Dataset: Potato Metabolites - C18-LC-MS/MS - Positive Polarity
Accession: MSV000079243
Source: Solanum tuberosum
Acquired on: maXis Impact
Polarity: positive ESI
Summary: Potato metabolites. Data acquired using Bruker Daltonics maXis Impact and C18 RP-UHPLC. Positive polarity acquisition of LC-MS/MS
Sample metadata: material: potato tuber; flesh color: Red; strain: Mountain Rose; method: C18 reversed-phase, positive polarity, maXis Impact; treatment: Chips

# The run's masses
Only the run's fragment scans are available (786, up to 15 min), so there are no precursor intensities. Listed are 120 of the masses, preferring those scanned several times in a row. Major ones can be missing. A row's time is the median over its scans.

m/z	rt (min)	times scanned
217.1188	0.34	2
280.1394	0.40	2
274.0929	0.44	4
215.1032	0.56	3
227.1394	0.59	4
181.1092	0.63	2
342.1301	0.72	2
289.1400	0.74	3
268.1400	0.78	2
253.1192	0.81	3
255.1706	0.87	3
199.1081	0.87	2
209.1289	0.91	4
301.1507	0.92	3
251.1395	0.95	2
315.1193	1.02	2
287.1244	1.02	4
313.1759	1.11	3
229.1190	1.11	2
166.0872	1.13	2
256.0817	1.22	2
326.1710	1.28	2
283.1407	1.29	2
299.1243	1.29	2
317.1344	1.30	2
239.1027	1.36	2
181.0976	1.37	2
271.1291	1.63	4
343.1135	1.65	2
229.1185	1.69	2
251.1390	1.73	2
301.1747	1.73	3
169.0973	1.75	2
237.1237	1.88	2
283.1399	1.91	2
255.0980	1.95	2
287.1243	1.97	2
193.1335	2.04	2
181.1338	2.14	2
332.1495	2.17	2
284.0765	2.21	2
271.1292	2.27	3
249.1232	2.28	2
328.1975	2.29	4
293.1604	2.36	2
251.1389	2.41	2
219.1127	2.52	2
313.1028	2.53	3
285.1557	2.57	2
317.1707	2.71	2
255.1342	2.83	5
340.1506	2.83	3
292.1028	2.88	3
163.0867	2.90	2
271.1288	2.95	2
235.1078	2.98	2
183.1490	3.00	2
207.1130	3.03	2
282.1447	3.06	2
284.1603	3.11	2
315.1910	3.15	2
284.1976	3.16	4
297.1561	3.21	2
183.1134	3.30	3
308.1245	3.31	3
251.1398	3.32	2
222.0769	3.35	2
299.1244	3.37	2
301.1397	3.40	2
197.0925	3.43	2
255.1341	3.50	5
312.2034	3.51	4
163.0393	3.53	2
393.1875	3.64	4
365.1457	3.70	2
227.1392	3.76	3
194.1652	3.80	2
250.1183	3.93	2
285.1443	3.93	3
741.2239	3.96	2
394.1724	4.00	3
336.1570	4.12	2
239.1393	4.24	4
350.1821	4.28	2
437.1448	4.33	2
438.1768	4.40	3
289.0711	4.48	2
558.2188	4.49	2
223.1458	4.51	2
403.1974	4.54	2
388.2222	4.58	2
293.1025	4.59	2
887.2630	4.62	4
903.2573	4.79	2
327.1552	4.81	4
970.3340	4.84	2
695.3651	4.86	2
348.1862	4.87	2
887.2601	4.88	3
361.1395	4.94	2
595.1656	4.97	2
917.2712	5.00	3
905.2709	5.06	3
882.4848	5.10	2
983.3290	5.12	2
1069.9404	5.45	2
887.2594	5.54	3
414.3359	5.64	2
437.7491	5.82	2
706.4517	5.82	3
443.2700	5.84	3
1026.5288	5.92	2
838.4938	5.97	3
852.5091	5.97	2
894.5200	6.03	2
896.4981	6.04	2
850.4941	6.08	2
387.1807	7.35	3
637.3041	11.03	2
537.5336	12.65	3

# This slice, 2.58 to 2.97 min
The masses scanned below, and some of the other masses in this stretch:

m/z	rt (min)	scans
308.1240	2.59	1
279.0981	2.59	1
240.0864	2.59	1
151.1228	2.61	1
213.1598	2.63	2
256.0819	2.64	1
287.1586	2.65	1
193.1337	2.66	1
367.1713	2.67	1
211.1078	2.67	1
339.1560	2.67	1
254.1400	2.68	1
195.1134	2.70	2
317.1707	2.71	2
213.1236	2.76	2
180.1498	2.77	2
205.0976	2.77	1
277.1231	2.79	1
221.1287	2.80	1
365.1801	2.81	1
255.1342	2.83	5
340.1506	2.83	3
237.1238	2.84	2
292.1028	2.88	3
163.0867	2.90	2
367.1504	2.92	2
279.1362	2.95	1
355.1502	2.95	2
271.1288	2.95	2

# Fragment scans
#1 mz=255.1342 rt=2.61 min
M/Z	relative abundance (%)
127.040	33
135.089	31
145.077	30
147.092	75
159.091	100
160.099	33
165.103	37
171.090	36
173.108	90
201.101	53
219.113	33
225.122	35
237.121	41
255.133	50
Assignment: The ion is C12H19N2O4+.
Assigned peaks:
  127.040: C6H7O3+
  145.077: C9H9N2+
  159.091: C10H11N2+
  160.099: C10H12N2+•
  165.103: C9H13N2O+ loss of C3H6O3
  173.108: C11H13N2+
  201.101: C12H13N2O+ loss of 3 H2O
  219.113: C12H15N2O2+ loss of 2 H2O
  225.122: C11H17N2O3+ loss of CH2O
  255.133: precursor

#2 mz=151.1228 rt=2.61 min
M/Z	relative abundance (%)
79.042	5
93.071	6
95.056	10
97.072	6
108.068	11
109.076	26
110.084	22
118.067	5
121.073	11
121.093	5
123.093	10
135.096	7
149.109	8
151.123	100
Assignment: Likely formula C9H14N2 ([M+H]+, ion C9H15N2+).

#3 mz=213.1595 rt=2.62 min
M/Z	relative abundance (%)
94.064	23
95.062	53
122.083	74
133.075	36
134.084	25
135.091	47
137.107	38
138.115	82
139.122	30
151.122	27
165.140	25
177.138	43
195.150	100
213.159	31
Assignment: The ion is C11H21N2O2+.
Assigned peaks:
  94.064: C6H8N+
  122.083: C7H10N2+•
  133.075: C8H9N2+
  134.084: C8H10N2+•
  137.107: C8H13N2+ loss of C3H8O2
  139.122: C8H15N2+ loss of C3H6O2
  151.122: C9H15N2+ loss of C2H6O2
  177.138: C11H17N2+ loss of 2 H2O
  195.150: C11H19N2O+ loss of H2O
  213.159: precursor

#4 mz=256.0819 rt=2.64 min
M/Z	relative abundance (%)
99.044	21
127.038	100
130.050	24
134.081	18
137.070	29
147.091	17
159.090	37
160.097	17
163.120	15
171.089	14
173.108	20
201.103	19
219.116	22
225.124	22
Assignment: Likely formula C11H13NO6 ([M+H]+, ion C11H14NO6+).

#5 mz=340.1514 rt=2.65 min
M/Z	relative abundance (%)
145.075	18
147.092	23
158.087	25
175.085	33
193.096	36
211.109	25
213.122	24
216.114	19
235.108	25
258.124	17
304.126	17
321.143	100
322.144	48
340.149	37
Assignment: Likely formula C15H21N3O6 ([M+H]+, ion C15H22N3O6+). This scan alone may not settle the call.
Assigned peaks:
  145.075: C9H9N2+
  175.085: C10H11N2O+
  193.096: C10H13N2O2+
  211.109: C10H15N2O3+
  213.122: C10H17N2O3+
  235.108: C12H15N2O3+
  258.124: C14H16N3O2+
  340.149: precursor

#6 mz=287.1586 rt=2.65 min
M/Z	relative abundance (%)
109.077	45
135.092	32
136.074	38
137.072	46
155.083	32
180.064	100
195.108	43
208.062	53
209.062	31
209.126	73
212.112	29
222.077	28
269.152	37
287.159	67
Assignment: Fragments with one fitting formula: 109.077 C6H9N2+.

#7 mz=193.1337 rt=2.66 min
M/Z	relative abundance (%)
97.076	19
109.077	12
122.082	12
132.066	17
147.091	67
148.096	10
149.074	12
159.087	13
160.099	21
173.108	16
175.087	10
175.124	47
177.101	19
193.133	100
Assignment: Likely formula C11H16N2O ([M+H]+, ion C11H17N2O+).
Assigned peaks:
  97.076: C5H9N2+ loss of C6H8O
  109.077: C6H9N2+ loss of C5H8O
  160.099: C10H12N2+•
  175.124: C11H15N2+ loss of H2O
  177.101: C10H13N2O+ loss of CH4
  193.133: precursor

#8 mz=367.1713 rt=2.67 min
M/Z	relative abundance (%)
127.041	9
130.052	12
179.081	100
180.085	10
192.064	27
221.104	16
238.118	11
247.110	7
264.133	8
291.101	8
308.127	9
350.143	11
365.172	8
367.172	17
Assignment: Neutral losses: NH3 to 350.143. Ranked ion formulas (unconfirmed): C14H27N2O9+, score 0.68. If C14H27N2O9+: assigned ions: 350.143 C14H24NO9+, 192.064 C10H10NO3+, 179.081 C9H11N2O2+.

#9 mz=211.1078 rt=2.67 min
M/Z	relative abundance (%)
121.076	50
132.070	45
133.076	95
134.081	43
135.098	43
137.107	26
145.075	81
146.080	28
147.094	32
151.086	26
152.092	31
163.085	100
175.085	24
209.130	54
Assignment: Likely formula C10H14N2O3 ([M+H]+, ion C10H15N2O3+).

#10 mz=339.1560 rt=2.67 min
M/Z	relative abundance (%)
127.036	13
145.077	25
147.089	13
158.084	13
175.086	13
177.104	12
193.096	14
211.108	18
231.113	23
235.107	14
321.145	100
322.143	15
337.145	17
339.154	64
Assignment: Ion formula probably C16H23N2O6+.
Possible structures for C16H22N2O6 [M+H]+ (probability):
  CN(CC(O)C(O)C(O)C(O)CO)c1ccc2cccc(O)c2n1 0.18
  none of these 0.82
Assigned peaks:
  145.077: C9H9N2+
  158.084: C10H10N2+•
  175.086: C10H11N2O+
  193.096: C10H13N2O2+
  211.108: C10H15N2O3+
  231.113: C13H15N2O2+
  235.107: C12H15N2O3+
  321.145: C16H21N2O5+ loss of H2O
  339.154: precursor

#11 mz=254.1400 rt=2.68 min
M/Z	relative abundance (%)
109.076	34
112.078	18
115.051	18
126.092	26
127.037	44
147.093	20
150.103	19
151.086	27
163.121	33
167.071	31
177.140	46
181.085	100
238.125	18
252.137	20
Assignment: Fragments with one fitting formula: 126.092 C7H12NO+, 109.076 C6H9N2+.

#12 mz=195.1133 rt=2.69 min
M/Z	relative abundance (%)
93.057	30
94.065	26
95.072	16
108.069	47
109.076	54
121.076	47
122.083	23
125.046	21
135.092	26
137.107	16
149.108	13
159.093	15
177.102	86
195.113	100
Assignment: Likely formula C10H14N2O2 ([M+H]+, ion C10H15N2O2+). Class: Carboxylic acids and derivatives.
Assigned peaks:
  93.057: C6H7N+•
  94.065: C6H8N+
  108.069: C6H8N2+•
  109.076: C6H9N2+ loss of C4H6O2
  121.076: C7H9N2+ loss of C3H6O2
  122.083: C7H10N2+•
  125.046: C6H7NO2+•
  137.107: C8H13N2+ loss of C2H2O2
  149.108: C9H13N2+ loss of CH2O2
  159.093: C10H11N2+ loss of 2 H2O
  177.102: C10H13N2O+ loss of H2O
  195.113: precursor

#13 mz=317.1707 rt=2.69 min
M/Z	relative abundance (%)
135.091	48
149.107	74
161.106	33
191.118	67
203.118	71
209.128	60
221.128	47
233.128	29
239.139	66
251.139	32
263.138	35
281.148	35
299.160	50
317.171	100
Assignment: Likely formula C14H24N2O6 ([M+H]+, ion C14H25N2O6+). Class: Diazines.
Assigned peaks:
  149.107: C9H13N2+
  161.106: C10H13N2+
  191.118: C11H15N2O+
  203.118: C12H15N2O+
  209.128: C11H17N2O2+
  221.128: C12H17N2O2+
  233.128: C13H17N2O2+
  239.139: C12H19N2O3+ loss of C2H6O3
  251.139: C13H19N2O3+
  263.138: C14H19N2O3+ loss of 3 H2O
  281.148: C14H21N2O4+ loss of 2 H2O
  299.160: C14H23N2O5+ loss of H2O
  317.171: precursor

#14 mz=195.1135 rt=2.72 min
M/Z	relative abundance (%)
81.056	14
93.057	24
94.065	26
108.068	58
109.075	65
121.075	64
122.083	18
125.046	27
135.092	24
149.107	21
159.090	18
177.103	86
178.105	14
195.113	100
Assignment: Likely formula C10H14N2O2 ([M+H]+, ion C10H15N2O2+). Class: Carboxylic acids and derivatives.
Assigned peaks:
  93.057: C6H7N+•
  94.065: C6H8N+
  108.068: C6H8N2+•
  109.075: C6H9N2+ loss of C4H6O2
  121.075: C7H9N2+ loss of C3H6O2
  122.083: C7H10N2+•
  125.046: C6H7NO2+•
  149.107: C9H13N2+ loss of CH2O2
  159.090: C10H11N2+ loss of 2 H2O
  177.103: C10H13N2O+ loss of H2O
  195.113: precursor

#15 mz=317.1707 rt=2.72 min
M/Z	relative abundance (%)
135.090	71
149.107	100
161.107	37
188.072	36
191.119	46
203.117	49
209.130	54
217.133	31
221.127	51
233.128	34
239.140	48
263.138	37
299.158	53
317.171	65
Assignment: Likely formula C14H24N2O6 ([M+H]+, ion C14H25N2O6+). Class: Diazines.
Assigned peaks:
  149.107: C9H13N2+
  161.107: C10H13N2+
  188.072: C11H10NO2+
  191.119: C11H15N2O+
  203.117: C12H15N2O+
  217.133: C13H17N2O+
  221.127: C12H17N2O2+
  233.128: C13H17N2O2+
  239.140: C12H19N2O3+ loss of C2H6O3
  263.138: C14H19N2O3+ loss of 3 H2O
  299.158: C14H23N2O5+ loss of H2O
  317.171: precursor

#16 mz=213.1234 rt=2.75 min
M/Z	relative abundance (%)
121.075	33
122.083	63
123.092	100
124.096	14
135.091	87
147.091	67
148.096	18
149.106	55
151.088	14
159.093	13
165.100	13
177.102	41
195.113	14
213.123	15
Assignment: Likely formula C10H16N2O3 ([M+H]+, ion C10H17N2O3+). Class: Diazines.
Possible structures for C10H16N2O3 [M+H]+ (probability):
  4-(5,6-dimethylpyrazin-2-yl)butane-1,2,3-triol, Cc1ncc(CC(O)C(O)CO)nc1C 0.13
  Cc1cnc(C)c(CC(O)C(O)CO)n1 (in silico) 0.06
  Cc1cnc(CC(O)C(O)CO)c(C)n1 (in silico) 0.03
  none of these 0.78
Assigned peaks:
  121.075: C7H9N2+ loss of C3H8O3
  122.083: C7H10N2+•
  123.092: C7H11N2+ loss of C3H6O3
  149.106: C9H13N2+ loss of CH2O2 + H2O
  159.093: C10H11N2+ loss of 3 H2O
  177.102: C10H13N2O+ loss of 2 H2O
  195.113: C10H15N2O2+ loss of H2O
  213.123: precursor

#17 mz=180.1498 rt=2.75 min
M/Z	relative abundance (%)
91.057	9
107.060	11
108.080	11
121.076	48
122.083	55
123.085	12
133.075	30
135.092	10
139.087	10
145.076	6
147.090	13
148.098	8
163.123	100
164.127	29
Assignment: Likely formula C10H17N3 ([M+H]+, ion C10H18N3+).
Assigned peaks:
  107.060: C6H7N2+ loss of C4H11N
  108.080: C7H10N+ loss of C3H8N2
  121.076: C7H9N2+ loss of C3H9N
  122.083: C7H10N2+•
  163.123: C10H15N2+ loss of NH3

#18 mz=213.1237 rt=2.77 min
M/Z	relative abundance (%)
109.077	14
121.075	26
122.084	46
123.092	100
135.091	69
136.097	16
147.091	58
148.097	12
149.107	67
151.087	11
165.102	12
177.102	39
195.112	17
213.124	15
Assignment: Likely formula C10H16N2O3 ([M+H]+, ion C10H17N2O3+). Class: Diazines.
Possible structures for C10H16N2O3 [M+H]+ (probability):
  4-(5,6-dimethylpyrazin-2-yl)butane-1,2,3-triol, Cc1ncc(CC(O)C(O)CO)nc1C 0.13
  Cc1cnc(C)c(CC(O)C(O)CO)n1 (in silico) 0.06
  Cc1cnc(CC(O)C(O)CO)c(C)n1 (in silico) 0.03
  none of these 0.78
Assigned peaks:
  109.077: C6H9N2+
  121.075: C7H9N2+ loss of C3H8O3
  122.084: C7H10N2+•
  123.092: C7H11N2+ loss of C3H6O3
  148.097: C6H14NO3+ loss of C4H3N
  149.107: C9H13N2+ loss of CH2O2 + H2O
  151.087: C8H11N2O+ loss of C2H6O2
  165.102: C9H13N2O+ loss of CH4O2
  177.102: C10H13N2O+ loss of 2 H2O
  195.112: C10H15N2O2+ loss of H2O
  213.124: precursor

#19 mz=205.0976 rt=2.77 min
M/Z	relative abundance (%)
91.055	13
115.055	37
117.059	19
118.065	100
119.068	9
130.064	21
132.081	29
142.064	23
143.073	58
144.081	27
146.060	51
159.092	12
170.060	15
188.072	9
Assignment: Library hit: Tryptophan; C11H12N2O2; [M+H]+; NC(Cc1c[nH]c2ccccc12)C(=O)O.
Assigned peaks:
  91.055: C7H7+
  115.055: C9H7+ loss of C2H6N2O2
  118.065: C8H8N+ loss of C3H5NO2
  130.064: C9H8N+ indolylmethyl (quinolinium)
  132.081: C9H10N+ loss of C2H3NO2
  142.064: C10H8N+ loss of CH5NO2
  143.073: C10H9N+•
  144.081: C10H10N+ loss of CH3NO2
  146.060: C9H8NO+ loss of C2H5NO
  159.092: C10H11N2+ tryptophan immonium
  170.060: C11H8NO+ loss of H2O + NH3

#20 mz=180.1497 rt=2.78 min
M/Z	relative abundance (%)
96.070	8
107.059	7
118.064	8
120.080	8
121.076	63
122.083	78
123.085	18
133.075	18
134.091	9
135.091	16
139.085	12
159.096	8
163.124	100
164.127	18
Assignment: Likely formula C10H17N3 ([M+H]+, ion C10H18N3+).
Assigned peaks:
  107.059: C6H7N2+ loss of C4H11N
  120.080: C8H10N+ loss of C2H8N2
  121.076: C7H9N2+ loss of C3H9N
  122.083: C7H10N2+•
  163.124: C10H15N2+ loss of NH3

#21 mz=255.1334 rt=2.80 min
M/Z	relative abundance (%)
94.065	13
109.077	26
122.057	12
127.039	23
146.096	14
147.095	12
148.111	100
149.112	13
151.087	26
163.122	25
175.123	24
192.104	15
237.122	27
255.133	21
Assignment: Ion formula probably C12H19N2O4+.
Possible structures for C12H18N2O4 [M+H]+ (probability):
  pyrraline, NC(CCCCn1c(C=O)ccc1CO)C(=O)O 0.43
  none of these 0.57
Assigned peaks:
  94.065: C6H8N+
  109.077: C6H9N2+
  127.039: C6H7O3+
  146.096: C10H12N+
  148.111: C10H14N+
  151.087: C8H11N2O+
  163.122: C10H15N2+ loss of C2H4O4
  175.123: C11H15N2+ loss of CH4O4
  237.122: C12H17N2O3+ loss of H2O
  255.133: precursor

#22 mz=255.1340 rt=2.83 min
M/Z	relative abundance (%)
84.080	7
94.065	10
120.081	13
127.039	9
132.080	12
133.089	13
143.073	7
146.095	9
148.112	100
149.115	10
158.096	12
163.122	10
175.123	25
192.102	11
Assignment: Likely formula C12H18N2O4 ([M+H]+, ion C12H19N2O4+).
Assigned peaks:
  84.080: C5H10N+
  94.065: C6H8N+
  120.081: C8H10N+
  127.039: C6H7O3+
  132.080: C9H10N+
  133.089: C9H11N+•
  146.095: C10H12N+
  148.112: C10H14N+
  158.096: C11H12N+
  163.122: C10H15N2+ loss of C2H4O4
  175.123: C11H15N2+ loss of CH4O4
  192.102: C11H14NO2+ loss of CH5NO2

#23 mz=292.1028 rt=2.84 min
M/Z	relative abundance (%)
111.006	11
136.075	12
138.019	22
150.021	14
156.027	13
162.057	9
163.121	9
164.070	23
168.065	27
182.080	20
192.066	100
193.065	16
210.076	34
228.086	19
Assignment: Likely formula C11H17NO8 ([M+H]+, ion C11H18NO8+). Class: Carboxylic acids and derivatives.
Possible structures for C11H17NO8 [M+H]+ (probability):
  CC(C)C(NC(=O)CC(O)(CC(=O)O)C(=O)O)C(=O)O (in silico) 0.10
  CC(C)C(NC(=O)C(O)(CC(=O)O)CC(=O)O)C(=O)O (in silico) 0.08
  none of these 0.82
Assigned peaks:
  136.075: C8H10NO+
  138.019: C6H4NO3+
  164.070: C9H10NO2+
  168.065: C8H10NO3+
  182.080: C9H12NO3+
  192.066: C10H10NO3+
  210.076: C10H12NO4+
  228.086: C10H14NO5+ loss of CH2O2 + H2O

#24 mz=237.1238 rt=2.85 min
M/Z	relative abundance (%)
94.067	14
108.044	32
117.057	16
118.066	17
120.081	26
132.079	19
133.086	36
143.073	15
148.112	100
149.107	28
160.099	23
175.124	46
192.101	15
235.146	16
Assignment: Ion formula probably C12H17N2O3+.
Assigned peaks:
  108.044: C6H6NO+
  117.057: C8H7N+•
  118.066: C8H8N+
  120.081: C8H10N+
  143.073: C10H9N+•
  148.112: C10H14N+ loss of C2H3NO3
  149.107: C9H13N2+ loss of C3H4O3
  160.099: C10H12N2+•
  175.124: C11H15N2+ loss of CH2O3
  192.101: C11H14NO2+ loss of CH3NO

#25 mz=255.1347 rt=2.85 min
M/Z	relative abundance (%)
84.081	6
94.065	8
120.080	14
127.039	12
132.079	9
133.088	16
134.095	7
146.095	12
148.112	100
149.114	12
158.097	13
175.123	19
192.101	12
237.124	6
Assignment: Likely formula C12H18N2O4 ([M+H]+, ion C12H19N2O4+).
Assigned peaks:
  84.081: C5H10N+
  94.065: C6H8N+
  120.080: C8H10N+
  127.039: C6H7O3+
  133.088: C9H11N+•
  134.095: C9H12N+
  146.095: C10H12N+
  148.112: C10H14N+
  158.097: C11H12N+
  175.123: C11H15N2+ loss of CH4O4
  192.101: C11H14NO2+ loss of CH5NO2
  237.124: C12H17N2O3+ loss of H2O

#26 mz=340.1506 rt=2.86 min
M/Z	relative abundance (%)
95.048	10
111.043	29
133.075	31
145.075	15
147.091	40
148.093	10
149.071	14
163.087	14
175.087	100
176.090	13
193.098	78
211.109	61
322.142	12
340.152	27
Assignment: Likely formula C15H21N3O6 ([M+H]+, ion C15H22N3O6+).
Assigned peaks:
  95.048: C6H7O+
  111.043: C6H7O2+
  133.075: C8H9N2+
  145.075: C9H9N2+
  149.071: C8H9N2O+
  163.087: C9H11N2O+
  175.087: C10H11N2O+
  193.098: C10H13N2O2+
  211.109: C10H15N2O3+
  322.142: C15H20N3O5+ loss of H2O
  340.152: precursor

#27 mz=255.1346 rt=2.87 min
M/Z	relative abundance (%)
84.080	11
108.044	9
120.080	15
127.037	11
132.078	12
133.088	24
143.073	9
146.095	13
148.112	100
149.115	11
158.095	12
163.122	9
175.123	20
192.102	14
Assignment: Likely formula C12H18N2O4 ([M+H]+, ion C12H19N2O4+).
Assigned peaks:
  84.080: C5H10N+
  108.044: C6H6NO+
  120.080: C8H10N+
  133.088: C9H11N+•
  148.112: C10H14N+
  158.095: C11H12N+
  163.122: C10H15N2+ loss of C2H4O4
  175.123: C11H15N2+ loss of CH4O4
  192.102: C11H14NO2+ loss of CH5NO2

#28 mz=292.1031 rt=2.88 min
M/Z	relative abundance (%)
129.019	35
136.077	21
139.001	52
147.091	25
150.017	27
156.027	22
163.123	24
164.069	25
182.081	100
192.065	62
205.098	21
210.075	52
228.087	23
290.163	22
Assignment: Likely formula C11H17NO8 ([M+H]+, ion C11H18NO8+). Class: Carboxylic acids and derivatives. This scan alone may not settle the call.
Possible structures for C11H17NO8 [M+H]+ (probability):
  CC(C)C(NC(=O)CC(O)(CC(=O)O)C(=O)O)C(=O)O (in silico) 0.09
  CC(C)C(NC(=O)C(O)(CC(=O)O)CC(=O)O)C(=O)O (in silico) 0.07
  none of these 0.84
Assigned peaks:
  129.019: C5H5O4+
  136.077: C8H10NO+
  182.081: C9H12NO3+
  192.065: C10H10NO3+
  210.075: C10H12NO4+
  228.087: C10H14NO5+ loss of CH2O2 + H2O

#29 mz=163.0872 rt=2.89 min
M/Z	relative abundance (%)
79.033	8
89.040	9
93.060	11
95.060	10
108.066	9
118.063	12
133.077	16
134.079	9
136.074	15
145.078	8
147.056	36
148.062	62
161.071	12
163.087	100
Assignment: Likely formula C9H10N2O ([M+H]+, ion C9H11N2O+).
Assigned peaks:
  95.060: C5H7N2+ loss of C4H4O
  133.077: C8H9N2+ loss of CH2O
  136.074: C8H10NO+ loss of HCN
  147.056: C8H7N2O+ loss of CH4
  148.062: C8H8N2O+•
  163.087: precursor

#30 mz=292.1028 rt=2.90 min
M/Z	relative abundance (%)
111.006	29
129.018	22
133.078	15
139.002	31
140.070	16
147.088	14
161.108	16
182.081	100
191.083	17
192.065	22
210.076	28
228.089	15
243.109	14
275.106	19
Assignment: Ion formula probably C11H18NO8+.

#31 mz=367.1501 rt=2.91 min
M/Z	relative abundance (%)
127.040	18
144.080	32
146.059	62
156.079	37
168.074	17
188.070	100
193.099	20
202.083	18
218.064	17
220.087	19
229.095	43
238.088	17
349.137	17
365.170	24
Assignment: Likely formula C17H22N2O7 ([M+H]+, ion C17H23N2O7+).
Possible structures for C17H22N2O7 [M+H]+ (probability):
  1-beta-D-Glucopyranosyl-L-tryptophan, NC(Cc1cn(C2OC(CO)C(O)C(O)C2O)c2ccccc12)C(=O)O 0.45
  N-(1-Deoxy-1-fructosyl)tryptophan, O=C(O)C(Cc1c[nH]c2ccccc12)NCC1(O)OC(CO)C(O)C1O 0.08
  O=C(O)C(Cc1c[nH]c2ccccc12)NC1OC(CO)C(O)C(O)C1O 0.06
  NC(Cc1c[nH]c2ccccc12)C(=O)OC1C(O)OC(CO)C(O)C1O 0.05
  O=CC(NC(Cc1c[nH]c2ccccc12)C(=O)O)C(O)C(O)C(O)CO (in silico) 0.04
  none of these 0.32
Assigned peaks:
  127.040: C6H7O3+
  144.080: C10H10N+
  146.059: C9H8NO+
  188.070: C11H10NO2+
  218.064: C8H12NO6+
  220.087: C16H12O+•
  229.095: C13H13N2O2+
  349.137: C17H21N2O6+ loss of H2O

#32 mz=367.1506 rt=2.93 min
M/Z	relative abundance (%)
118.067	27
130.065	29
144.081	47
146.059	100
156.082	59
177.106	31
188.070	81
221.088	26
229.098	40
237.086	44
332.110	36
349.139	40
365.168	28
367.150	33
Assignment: Likely formula C17H22N2O7 ([M+H]+, ion C17H23N2O7+).
Possible structures for C17H22N2O7 [M+H]+ (probability):
  1-beta-D-Glucopyranosyl-L-tryptophan, NC(Cc1cn(C2OC(CO)C(O)C(O)C2O)c2ccccc12)C(=O)O 0.15
  Tryptophan 2-C-mannoside, NC(Cc1c(C2OC(CO)C(O)C(O)C2O)[nH]c2ccccc12)C(=O)O 0.06
  O=CC(NC(Cc1c[nH]c2ccccc12)C(=O)O)C(O)C(O)C(O)CO (in silico) 0.03
  none of these 0.76
Assigned peaks:
  130.065: C9H8N+
  144.081: C10H10N+
  188.070: C11H10NO2+
  229.098: C13H13N2O2+
  237.086: C11H13N2O4+
  349.139: C17H21N2O6+ loss of H2O
  367.150: precursor

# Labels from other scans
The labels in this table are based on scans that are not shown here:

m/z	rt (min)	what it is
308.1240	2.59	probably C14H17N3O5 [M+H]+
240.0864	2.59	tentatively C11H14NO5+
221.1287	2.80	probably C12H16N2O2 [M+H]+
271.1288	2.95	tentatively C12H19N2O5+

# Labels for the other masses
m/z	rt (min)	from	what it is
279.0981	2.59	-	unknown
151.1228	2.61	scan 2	probably C9H14N2 [M+H]+
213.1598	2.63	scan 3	C11H21N2O2+
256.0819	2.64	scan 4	probably C11H13NO6 [M+H]+
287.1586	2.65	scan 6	unknown
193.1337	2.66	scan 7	probably C11H16N2O [M+H]+
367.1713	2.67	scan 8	unknown
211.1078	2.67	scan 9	probably C10H14N2O3 [M+H]+
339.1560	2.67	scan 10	tentatively C16H23N2O6+
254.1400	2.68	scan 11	unknown
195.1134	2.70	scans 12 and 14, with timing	probably [M+H-H2O]+ of the molecule that gives 213.1236 (C10H16N2O3)
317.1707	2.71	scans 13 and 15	probably C14H24N2O6 [M+H]+
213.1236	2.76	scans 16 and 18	probably C10H16N2O3 [M+H]+
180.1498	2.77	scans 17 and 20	probably C10H17N3 [M+H]+
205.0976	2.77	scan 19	putatively Tryptophan, C11H12N2O2 [M+H]+
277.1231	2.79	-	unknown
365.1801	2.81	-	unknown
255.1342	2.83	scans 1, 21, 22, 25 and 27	probably C12H18N2O4 [M+H]+
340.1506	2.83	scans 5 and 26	probably C15H21N3O6 [M+H]+
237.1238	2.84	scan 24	tentatively C12H17N2O3+
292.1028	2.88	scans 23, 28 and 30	probably C11H17NO8 [M+H]+
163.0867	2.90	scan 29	probably C9H10N2O [M+H]+
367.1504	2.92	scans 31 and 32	probably C17H22N2O7 [M+H]+
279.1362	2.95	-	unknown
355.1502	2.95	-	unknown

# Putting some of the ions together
- At 2.76 min, 2 masses probably come from one molecule, C10H16N2O3: 213.1236 [M+H]+ and 195.1134 [M+H-H2O]+.